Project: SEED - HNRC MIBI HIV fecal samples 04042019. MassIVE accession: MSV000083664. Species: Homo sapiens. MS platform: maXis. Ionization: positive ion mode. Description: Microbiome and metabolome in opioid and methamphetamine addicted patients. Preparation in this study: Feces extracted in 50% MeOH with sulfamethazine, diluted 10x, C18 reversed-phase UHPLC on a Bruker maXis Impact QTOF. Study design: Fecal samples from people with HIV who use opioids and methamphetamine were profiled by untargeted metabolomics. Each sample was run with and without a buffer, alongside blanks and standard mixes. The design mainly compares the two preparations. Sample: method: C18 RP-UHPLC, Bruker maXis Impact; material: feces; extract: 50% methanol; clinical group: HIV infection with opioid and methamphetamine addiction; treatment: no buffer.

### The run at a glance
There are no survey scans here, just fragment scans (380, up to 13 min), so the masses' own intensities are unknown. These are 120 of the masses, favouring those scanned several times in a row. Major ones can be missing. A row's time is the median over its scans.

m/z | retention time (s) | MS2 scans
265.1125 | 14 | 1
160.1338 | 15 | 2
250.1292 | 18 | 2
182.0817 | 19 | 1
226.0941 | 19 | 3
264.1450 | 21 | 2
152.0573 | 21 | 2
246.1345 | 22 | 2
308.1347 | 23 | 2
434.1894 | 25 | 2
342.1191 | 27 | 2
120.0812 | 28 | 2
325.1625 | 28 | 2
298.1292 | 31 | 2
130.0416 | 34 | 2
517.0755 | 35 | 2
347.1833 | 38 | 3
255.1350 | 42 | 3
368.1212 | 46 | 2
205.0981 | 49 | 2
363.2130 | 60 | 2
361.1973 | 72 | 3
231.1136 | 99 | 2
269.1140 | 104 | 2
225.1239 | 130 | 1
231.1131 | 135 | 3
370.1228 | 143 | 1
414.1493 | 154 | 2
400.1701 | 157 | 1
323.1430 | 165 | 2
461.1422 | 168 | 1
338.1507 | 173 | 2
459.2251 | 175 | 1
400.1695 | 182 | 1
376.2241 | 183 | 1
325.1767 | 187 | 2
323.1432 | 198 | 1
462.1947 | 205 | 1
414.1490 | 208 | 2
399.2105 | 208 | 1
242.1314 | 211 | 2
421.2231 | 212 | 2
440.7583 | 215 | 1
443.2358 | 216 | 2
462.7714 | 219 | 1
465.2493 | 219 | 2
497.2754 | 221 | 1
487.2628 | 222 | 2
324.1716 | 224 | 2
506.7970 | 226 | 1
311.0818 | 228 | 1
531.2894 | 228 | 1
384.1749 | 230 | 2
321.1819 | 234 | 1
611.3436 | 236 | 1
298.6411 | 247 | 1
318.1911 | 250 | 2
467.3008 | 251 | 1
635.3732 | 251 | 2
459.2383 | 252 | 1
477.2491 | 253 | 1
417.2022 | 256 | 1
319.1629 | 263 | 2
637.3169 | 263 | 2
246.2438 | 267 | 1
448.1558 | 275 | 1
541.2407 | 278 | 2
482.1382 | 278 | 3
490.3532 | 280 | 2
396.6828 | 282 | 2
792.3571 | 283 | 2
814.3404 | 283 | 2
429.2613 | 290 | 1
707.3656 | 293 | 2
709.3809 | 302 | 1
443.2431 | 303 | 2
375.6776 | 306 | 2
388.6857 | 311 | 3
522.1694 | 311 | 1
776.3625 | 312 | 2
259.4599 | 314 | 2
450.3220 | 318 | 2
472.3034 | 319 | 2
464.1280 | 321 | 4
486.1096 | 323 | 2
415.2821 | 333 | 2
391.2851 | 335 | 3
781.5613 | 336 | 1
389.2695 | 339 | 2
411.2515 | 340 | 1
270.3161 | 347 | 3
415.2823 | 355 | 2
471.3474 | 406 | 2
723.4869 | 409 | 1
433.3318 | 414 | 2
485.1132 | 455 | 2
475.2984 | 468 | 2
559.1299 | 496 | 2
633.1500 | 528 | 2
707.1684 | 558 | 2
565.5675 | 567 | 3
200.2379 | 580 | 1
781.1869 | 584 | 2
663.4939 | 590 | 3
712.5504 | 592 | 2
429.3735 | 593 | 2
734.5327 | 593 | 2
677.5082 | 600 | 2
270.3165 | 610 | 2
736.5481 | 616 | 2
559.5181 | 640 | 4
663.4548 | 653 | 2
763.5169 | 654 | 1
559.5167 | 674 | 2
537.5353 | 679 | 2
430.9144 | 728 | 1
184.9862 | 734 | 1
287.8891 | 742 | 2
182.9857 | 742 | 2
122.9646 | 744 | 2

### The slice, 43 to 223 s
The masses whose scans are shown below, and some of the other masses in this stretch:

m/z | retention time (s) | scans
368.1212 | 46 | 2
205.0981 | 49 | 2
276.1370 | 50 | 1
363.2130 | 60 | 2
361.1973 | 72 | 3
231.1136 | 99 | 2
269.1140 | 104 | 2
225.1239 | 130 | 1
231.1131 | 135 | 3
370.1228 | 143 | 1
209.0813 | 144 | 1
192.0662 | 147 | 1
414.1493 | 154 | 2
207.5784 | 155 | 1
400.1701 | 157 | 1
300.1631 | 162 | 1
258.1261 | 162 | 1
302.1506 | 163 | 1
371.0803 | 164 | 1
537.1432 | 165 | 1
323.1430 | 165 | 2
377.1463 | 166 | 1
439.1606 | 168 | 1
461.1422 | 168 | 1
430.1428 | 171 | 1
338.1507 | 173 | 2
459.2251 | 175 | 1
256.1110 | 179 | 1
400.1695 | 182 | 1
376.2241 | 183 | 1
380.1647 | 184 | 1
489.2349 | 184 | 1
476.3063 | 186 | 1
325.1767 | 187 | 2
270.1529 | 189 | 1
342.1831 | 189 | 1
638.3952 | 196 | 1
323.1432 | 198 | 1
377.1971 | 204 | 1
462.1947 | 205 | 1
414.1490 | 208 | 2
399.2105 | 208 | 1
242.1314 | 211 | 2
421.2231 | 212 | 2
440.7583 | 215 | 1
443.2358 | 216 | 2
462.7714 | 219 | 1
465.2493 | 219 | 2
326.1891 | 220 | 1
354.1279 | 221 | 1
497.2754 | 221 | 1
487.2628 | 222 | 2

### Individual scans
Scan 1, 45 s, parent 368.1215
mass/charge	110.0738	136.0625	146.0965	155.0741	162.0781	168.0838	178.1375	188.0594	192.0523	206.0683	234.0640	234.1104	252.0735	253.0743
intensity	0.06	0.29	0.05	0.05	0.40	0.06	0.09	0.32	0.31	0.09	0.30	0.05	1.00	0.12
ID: C14H18N5O7+; most likely C14H17N5O7 as [M+H]+. No structure assigned.
Structure candidates for C14H17N5O7 [M+H]+, most likely first: O=C(O)CC(Nc1ncnc2c1ncn2C1CC(O)C(CO)O1)C(=O)O (in silico) (21%); not listed (79%)
Peaks: 252.0735 C9H10N5O4+; 234.0640 C9H8N5O3+; 206.0683 C8H8N5O2+; 192.0523 C7H6N5O2+; 188.0594 C10H8N2O2+•; 162.0781 C7H8N5+; 146.0965 C10H12N+; 136.0625 C5H6N5+

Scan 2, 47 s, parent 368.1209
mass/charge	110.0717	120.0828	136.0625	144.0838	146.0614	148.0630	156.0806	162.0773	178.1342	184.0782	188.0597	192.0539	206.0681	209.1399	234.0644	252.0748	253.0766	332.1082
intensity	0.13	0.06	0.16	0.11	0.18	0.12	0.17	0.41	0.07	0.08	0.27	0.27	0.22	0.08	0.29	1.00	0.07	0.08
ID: C14H18N5O7+; most likely C14H17N5O7 as [M+H]+. No structure assigned.
Structure candidates for C14H17N5O7 [M+H]+, most likely first: O=C(O)CC(Nc1ncnc2c1ncn2C1CC(O)C(CO)O1)C(=O)O (in silico) (21%); not listed (79%)
Peaks: 234.0644 C11H10N2O4+•; 206.0681 C8H8N5O2+; 192.0539 C9H8N2O3+•; 188.0597 C10H8N2O2+•; 178.1342 C10H16N3+; 156.0806 C11H10N+; 148.0630 C6H6N5+; 146.0614 C9H8NO+; 136.0625 C5H6N5+; 110.0717 C5H8N3+

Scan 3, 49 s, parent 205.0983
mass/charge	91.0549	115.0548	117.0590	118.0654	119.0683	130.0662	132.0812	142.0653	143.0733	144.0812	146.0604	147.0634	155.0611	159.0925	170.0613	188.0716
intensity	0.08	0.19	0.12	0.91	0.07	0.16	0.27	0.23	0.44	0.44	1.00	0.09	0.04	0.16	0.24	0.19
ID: Tryptophan, C11H12N2O2, [M+H]+, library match (level 2). SMILES NC(Cc1c[nH]c2ccccc12)C(=O)O.
Peaks: 188.0716 C11H10NO2+ (loss of NH3); 170.0613 C11H8NO+ (loss of H2O + NH3); 159.0925 C10H11N2+ tryptophan immonium; 146.0604 C9H8NO+ (loss of C2H5NO); 144.0812 C10H10N+ (loss of CH3NO2); 143.0733 C10H9N+•; 142.0653 C10H8N+ (loss of CH5NO2); 132.0812 C9H10N+ (loss of C2H3NO2); 130.0662 C9H8N+ indolylmethyl (quinolinium); 118.0654 C8H8N+ (loss of C3H5NO2); 115.0548 C9H7+ (loss of C2H6N2O2); 91.0549 C7H7+

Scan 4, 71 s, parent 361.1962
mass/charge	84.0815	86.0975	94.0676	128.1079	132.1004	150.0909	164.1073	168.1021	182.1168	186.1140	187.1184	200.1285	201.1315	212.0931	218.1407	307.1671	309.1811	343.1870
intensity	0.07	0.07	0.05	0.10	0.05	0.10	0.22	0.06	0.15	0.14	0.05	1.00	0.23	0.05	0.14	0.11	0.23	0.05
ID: The ion is C16H29N2O7+.
Peaks: 343.1870 C16H27N2O6+ (loss of H2O); 307.1671 C16H23N2O4+ (loss of 3 H2O); 212.0931 C10H14NO4+; 200.1285 C10H18NO3+; 186.1140 C9H16NO3+; 168.1021 C9H14NO2+; 164.1073 C10H14NO+; 150.0909 C9H12NO+; 128.1079 C7H14NO+; 86.0975 C5H12N+; 84.0815 C5H10N+

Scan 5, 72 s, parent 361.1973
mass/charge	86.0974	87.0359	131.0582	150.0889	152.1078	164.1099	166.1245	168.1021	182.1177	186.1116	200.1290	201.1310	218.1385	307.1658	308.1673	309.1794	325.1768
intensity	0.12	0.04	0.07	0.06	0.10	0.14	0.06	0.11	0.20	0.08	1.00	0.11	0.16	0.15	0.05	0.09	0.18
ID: The ion is C16H29N2O7+.
Peaks: 325.1768 C16H25N2O5+ (loss of 2 H2O); 307.1658 C16H23N2O4+ (loss of 3 H2O); 218.1385 C10H20NO4+; 200.1290 C10H18NO3+; 182.1177 C10H16NO2+; 168.1021 C9H14NO2+; 152.1078 C9H14NO+; 86.0974 C5H12N+

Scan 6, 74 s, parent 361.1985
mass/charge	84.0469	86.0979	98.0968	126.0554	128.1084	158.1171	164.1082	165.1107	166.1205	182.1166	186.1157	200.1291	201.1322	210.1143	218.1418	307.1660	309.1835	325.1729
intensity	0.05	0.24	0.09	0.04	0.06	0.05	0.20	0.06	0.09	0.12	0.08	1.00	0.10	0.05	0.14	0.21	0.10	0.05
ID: The ion is C16H29N2O7+.
Peaks: 307.1660 C16H23N2O4+ (loss of 3 H2O); 218.1418 C13H18N2O+•; 210.1143 C11H16NO3+; 200.1291 C10H18NO3+; 164.1082 C10H14NO+; 158.1171 C8H16NO2+; 128.1084 C7H14NO+; 126.0554 C6H8NO2+; 98.0968 C6H12N+

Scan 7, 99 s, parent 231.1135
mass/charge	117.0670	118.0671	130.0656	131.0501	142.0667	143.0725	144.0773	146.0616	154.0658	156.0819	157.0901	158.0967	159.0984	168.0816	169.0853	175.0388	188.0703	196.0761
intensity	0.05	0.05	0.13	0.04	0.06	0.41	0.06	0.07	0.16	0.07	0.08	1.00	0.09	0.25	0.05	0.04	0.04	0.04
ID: [M+H]+ of Tetrahydroharman-3-carboxylic acid (C13H14N2O2); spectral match. CC1NC(C(=O)O)Cc2c1[nH]c1ccccc21.
Peaks: 196.0761 C13H10NO+ (loss of H2O + NH3); 188.0703 C11H10NO2+ (loss of C2H5N); 168.0816 C12H10N+ (loss of CH5NO2); 158.0967 C11H12N+ (loss of C2H3NO2); 156.0819 C11H10N+ (loss of C2H5NO2); 154.0658 C11H8N+ (loss of C2H7NO2); 143.0725 C10H9N+•; 130.0656 C9H8N+ indolylmethyl (quinolinium); 117.0670 C4H9N2O2+

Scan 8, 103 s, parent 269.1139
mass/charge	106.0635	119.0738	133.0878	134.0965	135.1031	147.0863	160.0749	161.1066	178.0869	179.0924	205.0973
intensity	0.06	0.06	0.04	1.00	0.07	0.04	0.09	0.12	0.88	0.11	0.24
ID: C12H17N2O5+; most likely C12H16N2O5 as [M+H]+. No structure assigned.
Structure candidates for C12H16N2O5 [M+H]+, most likely first: NC(CCCCn1c(C=O)ccc1C(=O)O)C(=O)O (in silico) (19%); not listed (81%)
Peaks: 205.0973 C11H13N2O2+ (loss of CH2O2 + H2O); 178.0869 C10H12NO2+ (loss of C2H5NO3); 134.0965 C9H12N+

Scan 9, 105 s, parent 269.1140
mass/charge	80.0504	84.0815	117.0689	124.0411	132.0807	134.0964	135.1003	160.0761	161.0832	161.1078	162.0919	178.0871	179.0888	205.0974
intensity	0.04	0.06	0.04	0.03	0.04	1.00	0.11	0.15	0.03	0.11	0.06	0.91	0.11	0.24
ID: C12H17N2O5+; most likely C12H16N2O5 as [M+H]+. No structure assigned.
Structure candidates for C12H16N2O5 [M+H]+, most likely first: NC(CCCCn1c(C=O)ccc1C(=O)O)C(=O)O (in silico) (19%); not listed (81%)
Peaks: 205.0974 C11H13N2O2+ (loss of CH2O2 + H2O); 178.0871 C10H12NO2+ (loss of C2H5NO3); 162.0919 C10H12NO+; 161.1078 C10H13N2+; 160.0761 C10H10NO+; 134.0964 C9H12N+; 132.0807 C9H10N+; 84.0815 C5H10N+

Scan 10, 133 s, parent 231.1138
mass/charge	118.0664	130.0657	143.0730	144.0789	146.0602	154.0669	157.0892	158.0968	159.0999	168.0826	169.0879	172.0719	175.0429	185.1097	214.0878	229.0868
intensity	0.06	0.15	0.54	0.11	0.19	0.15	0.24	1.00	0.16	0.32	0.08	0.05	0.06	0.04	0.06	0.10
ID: Tetrahydroharman-3-carboxylic acid, C13H14N2O2, [M+H]+, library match (level 2). SMILES CC1NC(C(=O)O)Cc2c1[nH]c1ccccc21 No standard was run, so an isomer is possible.
Peaks: 214.0878 C13H12NO2+ (loss of NH3); 158.0968 C11H12N+ (loss of C2H3NO2); 157.0892 C11H11N+•; 146.0602 C9H8NO+ (loss of C4H7NO); 143.0730 C10H9N+•; 130.0657 C9H8N+ indolylmethyl (quinolinium); 118.0664 C8H8N+

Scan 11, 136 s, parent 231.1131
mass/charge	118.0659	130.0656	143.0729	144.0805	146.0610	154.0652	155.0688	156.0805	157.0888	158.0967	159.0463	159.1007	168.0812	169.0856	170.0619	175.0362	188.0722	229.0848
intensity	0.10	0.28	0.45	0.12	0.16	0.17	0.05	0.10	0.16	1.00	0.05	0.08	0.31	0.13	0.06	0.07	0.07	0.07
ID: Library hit: Tetrahydroharman-3-carboxylic acid; C13H14N2O2; [M+H]+; N1C(C(=O)O)Cc2c([nH]c3ccccc23)C1C.
Peaks: 188.0722 C11H10NO2+ (loss of C2H5N); 168.0812 C12H10N+ (loss of CH5NO2); 158.0967 C11H12N+ (loss of C2H3NO2); 157.0888 C11H11N+•; 156.0805 C11H10N+ (loss of C2H5NO2); 154.0652 C11H8N+ (loss of C2H7NO2); 146.0610 C9H8NO+ (loss of C4H7NO); 144.0805 C10H10N+ (loss of C3H5NO2); 143.0729 C10H9N+•; 130.0656 C9H8N+ indolylmethyl (quinolinium); 118.0659 C8H8N+

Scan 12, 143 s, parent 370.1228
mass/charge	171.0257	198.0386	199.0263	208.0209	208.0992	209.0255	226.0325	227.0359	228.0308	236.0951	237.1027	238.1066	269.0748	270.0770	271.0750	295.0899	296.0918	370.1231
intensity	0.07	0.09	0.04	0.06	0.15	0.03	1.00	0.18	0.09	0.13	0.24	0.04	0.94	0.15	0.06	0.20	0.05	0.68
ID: C19H20N3O3S+; most likely C19H19N3O3S as [M+H]+. No structure assigned.
Structure candidates for C19H19N3O3S [M+H]+, most likely first: O=C(O)CN1CCN(C2=Nc3ccc(O)cc3Sc3ccccc32)CC1 (in silico) (20%); not listed (80%)
Peaks: 370.1231 C19H20N3O3S+ (precursor); 295.0899 C17H15N2OS+ (loss of C2H5NO2); 269.0748 C15H13N2OS+; 237.1027 C15H13N2O+; 236.0951 C15H12N2O+•; 226.0325 C13H8NOS+; 208.0992 C14H12N2+•; 198.0386 C12H8NS+

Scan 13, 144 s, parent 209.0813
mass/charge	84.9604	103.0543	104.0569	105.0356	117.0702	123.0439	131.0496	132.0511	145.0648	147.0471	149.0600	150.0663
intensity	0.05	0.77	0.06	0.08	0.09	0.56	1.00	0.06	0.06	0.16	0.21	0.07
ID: The ion is C11H13O4+.
Peaks: 149.0600 C9H9O2+ (loss of C2H4O2); 145.0648 C10H9O+ (loss of CH2O2 + H2O); 131.0496 C9H7O+ (loss of C2H6O3); 123.0439 C7H7O2+ (loss of C4H6O2); 117.0702 C9H9+ (loss of C2H4O4); 103.0543 C8H7+

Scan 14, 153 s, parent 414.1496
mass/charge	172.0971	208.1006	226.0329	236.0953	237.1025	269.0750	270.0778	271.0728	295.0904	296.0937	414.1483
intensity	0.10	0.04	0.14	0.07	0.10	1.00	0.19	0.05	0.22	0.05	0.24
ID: C21H24N3O4S+; most likely C21H23N3O4S as [M+H]+. No structure assigned. Class: Benzothiazepines.
Structure candidates for C21H23N3O4S [M+H]+, most likely first: O=C(O)COCCN1CCN(C2=Nc3ccc(O)cc3Sc3ccccc32)CC1 (in silico) (17%); not listed (83%)
Peaks: 414.1483 C21H24N3O4S+ (precursor); 295.0904 C17H15N2OS+; 271.0728 C14H11N2O4+; 269.0750 C15H13N2OS+; 237.1025 C15H13N2O+; 236.0953 C9H18NO4S+; 226.0329 C13H8NOS+; 172.0971 C8H14NO3+

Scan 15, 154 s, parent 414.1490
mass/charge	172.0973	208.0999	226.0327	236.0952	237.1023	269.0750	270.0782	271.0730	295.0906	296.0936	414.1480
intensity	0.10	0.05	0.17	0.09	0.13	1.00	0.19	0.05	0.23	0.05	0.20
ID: C21H24N3O4S+; most likely C21H23N3O4S as [M+H]+. No structure assigned. Class: Benzothiazepines.
Structure candidates for C21H23N3O4S [M+H]+, most likely first: O=C(O)COCCN1CCN(C2=Nc3ccc(O)cc3Sc3ccccc32)CC1 (in silico) (17%); not listed (83%)
Peaks: 414.1480 C21H24N3O4S+ (precursor); 295.0906 C17H15N2OS+; 271.0730 C14H11N2O4+; 269.0750 C15H13N2OS+; 237.1023 C15H13N2O+; 236.0952 C9H18NO4S+; 226.0327 C13H8NOS+; 172.0973 C8H14NO3+

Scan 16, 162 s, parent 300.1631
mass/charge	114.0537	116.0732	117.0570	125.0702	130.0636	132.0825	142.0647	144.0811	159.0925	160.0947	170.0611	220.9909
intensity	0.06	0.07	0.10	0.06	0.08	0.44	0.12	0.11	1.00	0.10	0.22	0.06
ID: No confident match or formula.

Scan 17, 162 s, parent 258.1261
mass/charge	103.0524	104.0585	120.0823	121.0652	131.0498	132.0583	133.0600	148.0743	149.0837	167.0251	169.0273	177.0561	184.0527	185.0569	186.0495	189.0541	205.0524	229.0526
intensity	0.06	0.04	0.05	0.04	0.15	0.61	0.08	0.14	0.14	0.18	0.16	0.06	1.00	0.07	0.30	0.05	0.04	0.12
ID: C13H21ClNO2+; most likely C13H20ClNO2 as [M+H]+. No structure assigned.
Structure candidates for C13H20ClNO2 [M+H]+, most likely first: CC(NC(C)(C)C)C(O)c1ccc(O)c(Cl)c1 (21%); not listed (79%)
Peaks: 184.0527 C9H11ClNO+ (loss of C4H10O); 149.0837 C9H11NO+•; 132.0583 C6H11ClN+; 131.0498 C9H7O+; 121.0652 C8H9O+

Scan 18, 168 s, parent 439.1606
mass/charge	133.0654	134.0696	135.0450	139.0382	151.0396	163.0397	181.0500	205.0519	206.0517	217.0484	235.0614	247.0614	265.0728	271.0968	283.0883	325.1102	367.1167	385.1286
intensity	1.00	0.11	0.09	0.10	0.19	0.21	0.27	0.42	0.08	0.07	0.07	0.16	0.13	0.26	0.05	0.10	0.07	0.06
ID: C21H27O10+; most likely C21H26O10 as [M+H]+. No structure assigned.
Structure candidates for C21H26O10 [M+H]+, most likely first: OCC1OC(c2c(O)cc(O)c(CC(O)Cc3cccc(O)c3)c2O)C(O)C(O)C1O (in silico) (15%); not listed (85%)
Peaks: 385.1286 C21H21O7+ (loss of 3 H2O); 271.0968 C16H15O4+; 265.0728 C13H13O6+; 247.0614 C13H11O5+; 235.0614 C12H11O5+; 181.0500 C9H9O4+; 163.0397 C9H7O3+; 151.0396 C8H7O3+; 135.0450 C8H7O2+; 133.0654 C9H9O+

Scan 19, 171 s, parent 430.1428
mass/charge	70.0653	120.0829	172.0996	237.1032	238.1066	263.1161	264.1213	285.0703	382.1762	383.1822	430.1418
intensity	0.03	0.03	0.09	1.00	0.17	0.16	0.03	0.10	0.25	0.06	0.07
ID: C21H24N3O5S+; most likely C21H23N3O5S as [M+H]+. No structure assigned.
Structure candidates for C21H23N3O5S [M+H]+, most likely first: O=C(O)COCCN1CCN(C2=Nc3ccc(O)cc3S(=O)c3ccccc32)CC1 (in silico) (20%); not listed (80%)
Peaks: 430.1418 C21H24N3O5S+ (precursor); 382.1762 C21H24N3O4+ (loss of OS); 285.0703 C15H13N2O2S+; 263.1161 C14H17NO4+•; 237.1032 C15H13N2O+

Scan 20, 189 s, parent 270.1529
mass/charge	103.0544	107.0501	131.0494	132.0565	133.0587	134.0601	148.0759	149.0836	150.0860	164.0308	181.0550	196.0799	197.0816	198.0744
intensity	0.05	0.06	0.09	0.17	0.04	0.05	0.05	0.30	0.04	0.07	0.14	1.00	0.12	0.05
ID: C14H24NO2S+; most likely C14H23NO2S as [M+H]+. No structure assigned.
Peaks: 196.0799 C10H14NOS+ (loss of C4H10O); 149.0836 C9H11NO+•; 148.0759 C9H10NO+; 132.0565 C9H8O+•; 131.0494 C9H7O+; 107.0501 C7H7O+; 103.0544 C8H7+

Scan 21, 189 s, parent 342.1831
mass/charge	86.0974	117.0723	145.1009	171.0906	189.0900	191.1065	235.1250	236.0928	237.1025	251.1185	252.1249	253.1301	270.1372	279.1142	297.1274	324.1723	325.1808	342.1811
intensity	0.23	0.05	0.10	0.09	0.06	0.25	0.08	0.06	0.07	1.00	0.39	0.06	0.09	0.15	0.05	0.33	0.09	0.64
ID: C19H24N3O3+; most likely C19H23N3O3 as [M+H]+. No structure assigned.
Peaks: 342.1811 C19H24N3O3+ (precursor); 324.1723 C19H22N3O2+ (loss of H2O); 279.1142 C17H15N2O2+; 251.1185 C16H15N2O+ (loss of C3H9NO2); 237.1025 C15H13N2O+; 235.1250 C16H15N2+; 191.1065 C12H15O2+; 145.1009 C11H13+; 86.0974 C5H12N+

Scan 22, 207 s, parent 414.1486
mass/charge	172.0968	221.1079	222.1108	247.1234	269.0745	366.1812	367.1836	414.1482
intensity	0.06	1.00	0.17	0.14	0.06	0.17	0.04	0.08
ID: C21H24N3O4S+; most likely C21H23N3O4S as [M+H]+. No structure assigned. Class: Benzothiazepines.
Structure candidates for C21H23N3O4S [M+H]+, most likely first: O=C(O)COCCN1CCN(C2=Nc3ccccc3S(=O)c3ccccc32)CC1 (in silico) (20%); not listed (80%)
Peaks: 414.1482 C21H24N3O4S+ (precursor); 366.1812 C21H24N3O3+ (loss of OS); 269.0745 C15H13N2OS+; 247.1234 C17H15N2+; 221.1079 C15H13N2+; 172.0968 C8H14NO3+

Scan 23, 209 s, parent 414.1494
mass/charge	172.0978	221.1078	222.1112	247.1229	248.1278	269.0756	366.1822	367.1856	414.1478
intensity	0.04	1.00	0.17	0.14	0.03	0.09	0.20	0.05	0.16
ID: C21H24N3O4S+; most likely C21H23N3O4S as [M+H]+. No structure assigned.
Structure candidates for C21H23N3O4S [M+H]+, most likely first: O=C(O)COCCN1CCN(C2=Nc3ccccc3S(=O)c3ccccc32)CC1 (in silico) (20%); not listed (80%)
Peaks: 414.1478 C21H24N3O4S+ (precursor); 366.1822 C21H24N3O3+ (loss of OS); 269.0756 C15H13N2OS+; 247.1229 C17H15N2+; 221.1078 C15H13N2+

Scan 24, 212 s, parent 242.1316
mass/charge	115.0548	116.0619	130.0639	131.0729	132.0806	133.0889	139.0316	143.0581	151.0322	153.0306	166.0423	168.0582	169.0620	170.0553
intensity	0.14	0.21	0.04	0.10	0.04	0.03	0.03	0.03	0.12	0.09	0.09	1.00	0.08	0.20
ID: Best structure, with high confidence: threo-Dihydrobupropion, CC(NC(C)(C)C)C(O)c1cccc(Cl)c1 (C13H20ClNO, [M+H]+).
Structure candidates for C13H20ClNO [M+H]+, most likely first: threo-Dihydrobupropion, CC(NC(C)(C)C)C(O)c1cccc(Cl)c1 (91%); not listed (9%)
Peaks: 168.0582 C9H11ClN+ (loss of C4H10O); 132.0806 C9H10N+; 116.0619 C9H8+•; 115.0548 C9H7+

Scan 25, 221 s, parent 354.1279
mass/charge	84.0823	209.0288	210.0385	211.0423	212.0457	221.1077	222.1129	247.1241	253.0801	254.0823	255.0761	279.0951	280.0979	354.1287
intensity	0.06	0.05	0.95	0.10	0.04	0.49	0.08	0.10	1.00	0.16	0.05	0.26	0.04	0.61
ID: C19H20N3O2S+; most likely C19H19N3O2S as [M+H]+. No structure assigned.
Structure candidates for C19H19N3O2S [M+H]+, most likely first: O=C(O)CN1CCN(C2=Nc3ccccc3Sc3ccccc32)CC1 (in silico) (21%); not listed (79%)
Peaks: 354.1287 C19H20N3O2S+ (precursor); 279.0951 C17H15N2S+ (loss of C2H5NO2); 253.0801 C15H13N2S+; 247.1241 C17H15N2+; 221.1077 C15H13N2+; 210.0385 C13H8NS+

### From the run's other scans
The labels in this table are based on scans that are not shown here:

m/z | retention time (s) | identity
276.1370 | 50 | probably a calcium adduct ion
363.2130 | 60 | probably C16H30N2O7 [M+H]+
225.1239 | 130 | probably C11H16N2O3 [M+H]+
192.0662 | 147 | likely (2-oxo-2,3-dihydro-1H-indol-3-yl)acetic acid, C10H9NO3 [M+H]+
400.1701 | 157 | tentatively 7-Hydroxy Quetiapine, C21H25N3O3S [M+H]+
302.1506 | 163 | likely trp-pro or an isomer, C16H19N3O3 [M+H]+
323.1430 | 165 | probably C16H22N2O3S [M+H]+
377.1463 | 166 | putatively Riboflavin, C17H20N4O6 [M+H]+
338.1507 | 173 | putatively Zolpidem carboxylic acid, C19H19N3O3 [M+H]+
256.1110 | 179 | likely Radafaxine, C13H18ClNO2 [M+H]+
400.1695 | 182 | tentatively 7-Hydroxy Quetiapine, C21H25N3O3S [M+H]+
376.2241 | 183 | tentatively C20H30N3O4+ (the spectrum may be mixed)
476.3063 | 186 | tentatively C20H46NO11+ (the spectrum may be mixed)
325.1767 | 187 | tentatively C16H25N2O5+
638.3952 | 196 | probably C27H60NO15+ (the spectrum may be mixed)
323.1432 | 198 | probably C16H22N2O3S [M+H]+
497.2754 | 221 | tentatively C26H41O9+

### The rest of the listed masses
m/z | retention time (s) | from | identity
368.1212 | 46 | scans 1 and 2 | probably C14H17N5O7 [M+H]+
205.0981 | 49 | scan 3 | putatively Tryptophan, C11H12N2O2 [M+H]+
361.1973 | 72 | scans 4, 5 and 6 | C16H29N2O7+
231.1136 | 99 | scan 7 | putatively Tetrahydroharman-3-carboxylic acid, C13H14N2O2 [M+H]+
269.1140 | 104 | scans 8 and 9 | probably C12H16N2O5 [M+H]+
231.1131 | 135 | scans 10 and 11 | putatively Tetrahydroharman-3-carboxylic acid, C13H14N2O2 [M+H]+
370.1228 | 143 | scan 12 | probably C19H19N3O3S [M+H]+
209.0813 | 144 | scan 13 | C11H13O4+
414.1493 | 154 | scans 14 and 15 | probably C21H23N3O4S [M+H]+
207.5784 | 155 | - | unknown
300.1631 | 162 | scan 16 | unknown
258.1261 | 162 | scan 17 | probably C13H20ClNO2 [M+H]+
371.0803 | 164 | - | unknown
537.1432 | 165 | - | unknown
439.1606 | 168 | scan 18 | probably C21H26O10 [M+H]+
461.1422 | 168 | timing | probably [M+Na]+ of the molecule that gives 439.1606 (C21H26O10)
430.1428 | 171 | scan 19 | probably C21H23N3O5S [M+H]+
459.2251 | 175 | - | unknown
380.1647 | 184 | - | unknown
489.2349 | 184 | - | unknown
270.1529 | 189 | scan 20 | probably C14H23NO2S [M+H]+
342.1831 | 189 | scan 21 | probably C19H23N3O3 [M+H]+
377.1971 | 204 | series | probably an ethoxylated polymer, one of a series 44.026 Da apart in neutral mass
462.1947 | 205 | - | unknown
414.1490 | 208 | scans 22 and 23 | probably C21H23N3O4S [M+H]+
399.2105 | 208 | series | probably an ethoxylated polymer, one of a series 44.026 Da apart in neutral mass
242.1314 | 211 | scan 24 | threo-Dihydrobupropion, C13H20ClNO [M+H]+
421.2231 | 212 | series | probably an ethoxylated polymer, one of a series 44.026 Da apart in neutral mass
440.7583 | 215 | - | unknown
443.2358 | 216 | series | probably an ethoxylated polymer, one of a series 44.026 Da apart in neutral mass
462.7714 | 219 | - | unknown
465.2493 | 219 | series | probably an ethoxylated polymer, one of a series 44.026 Da apart in neutral mass
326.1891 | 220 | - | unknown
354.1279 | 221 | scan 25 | probably C19H19N3O2S [M+H]+
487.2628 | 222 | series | probably an ethoxylated polymer, one of a series 44.026 Da apart in neutral mass

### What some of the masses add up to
- At 168 s, 2 masses probably come from one molecule, C21H26O10: 439.1606 [M+H]+ and 461.1422 [M+Na]+.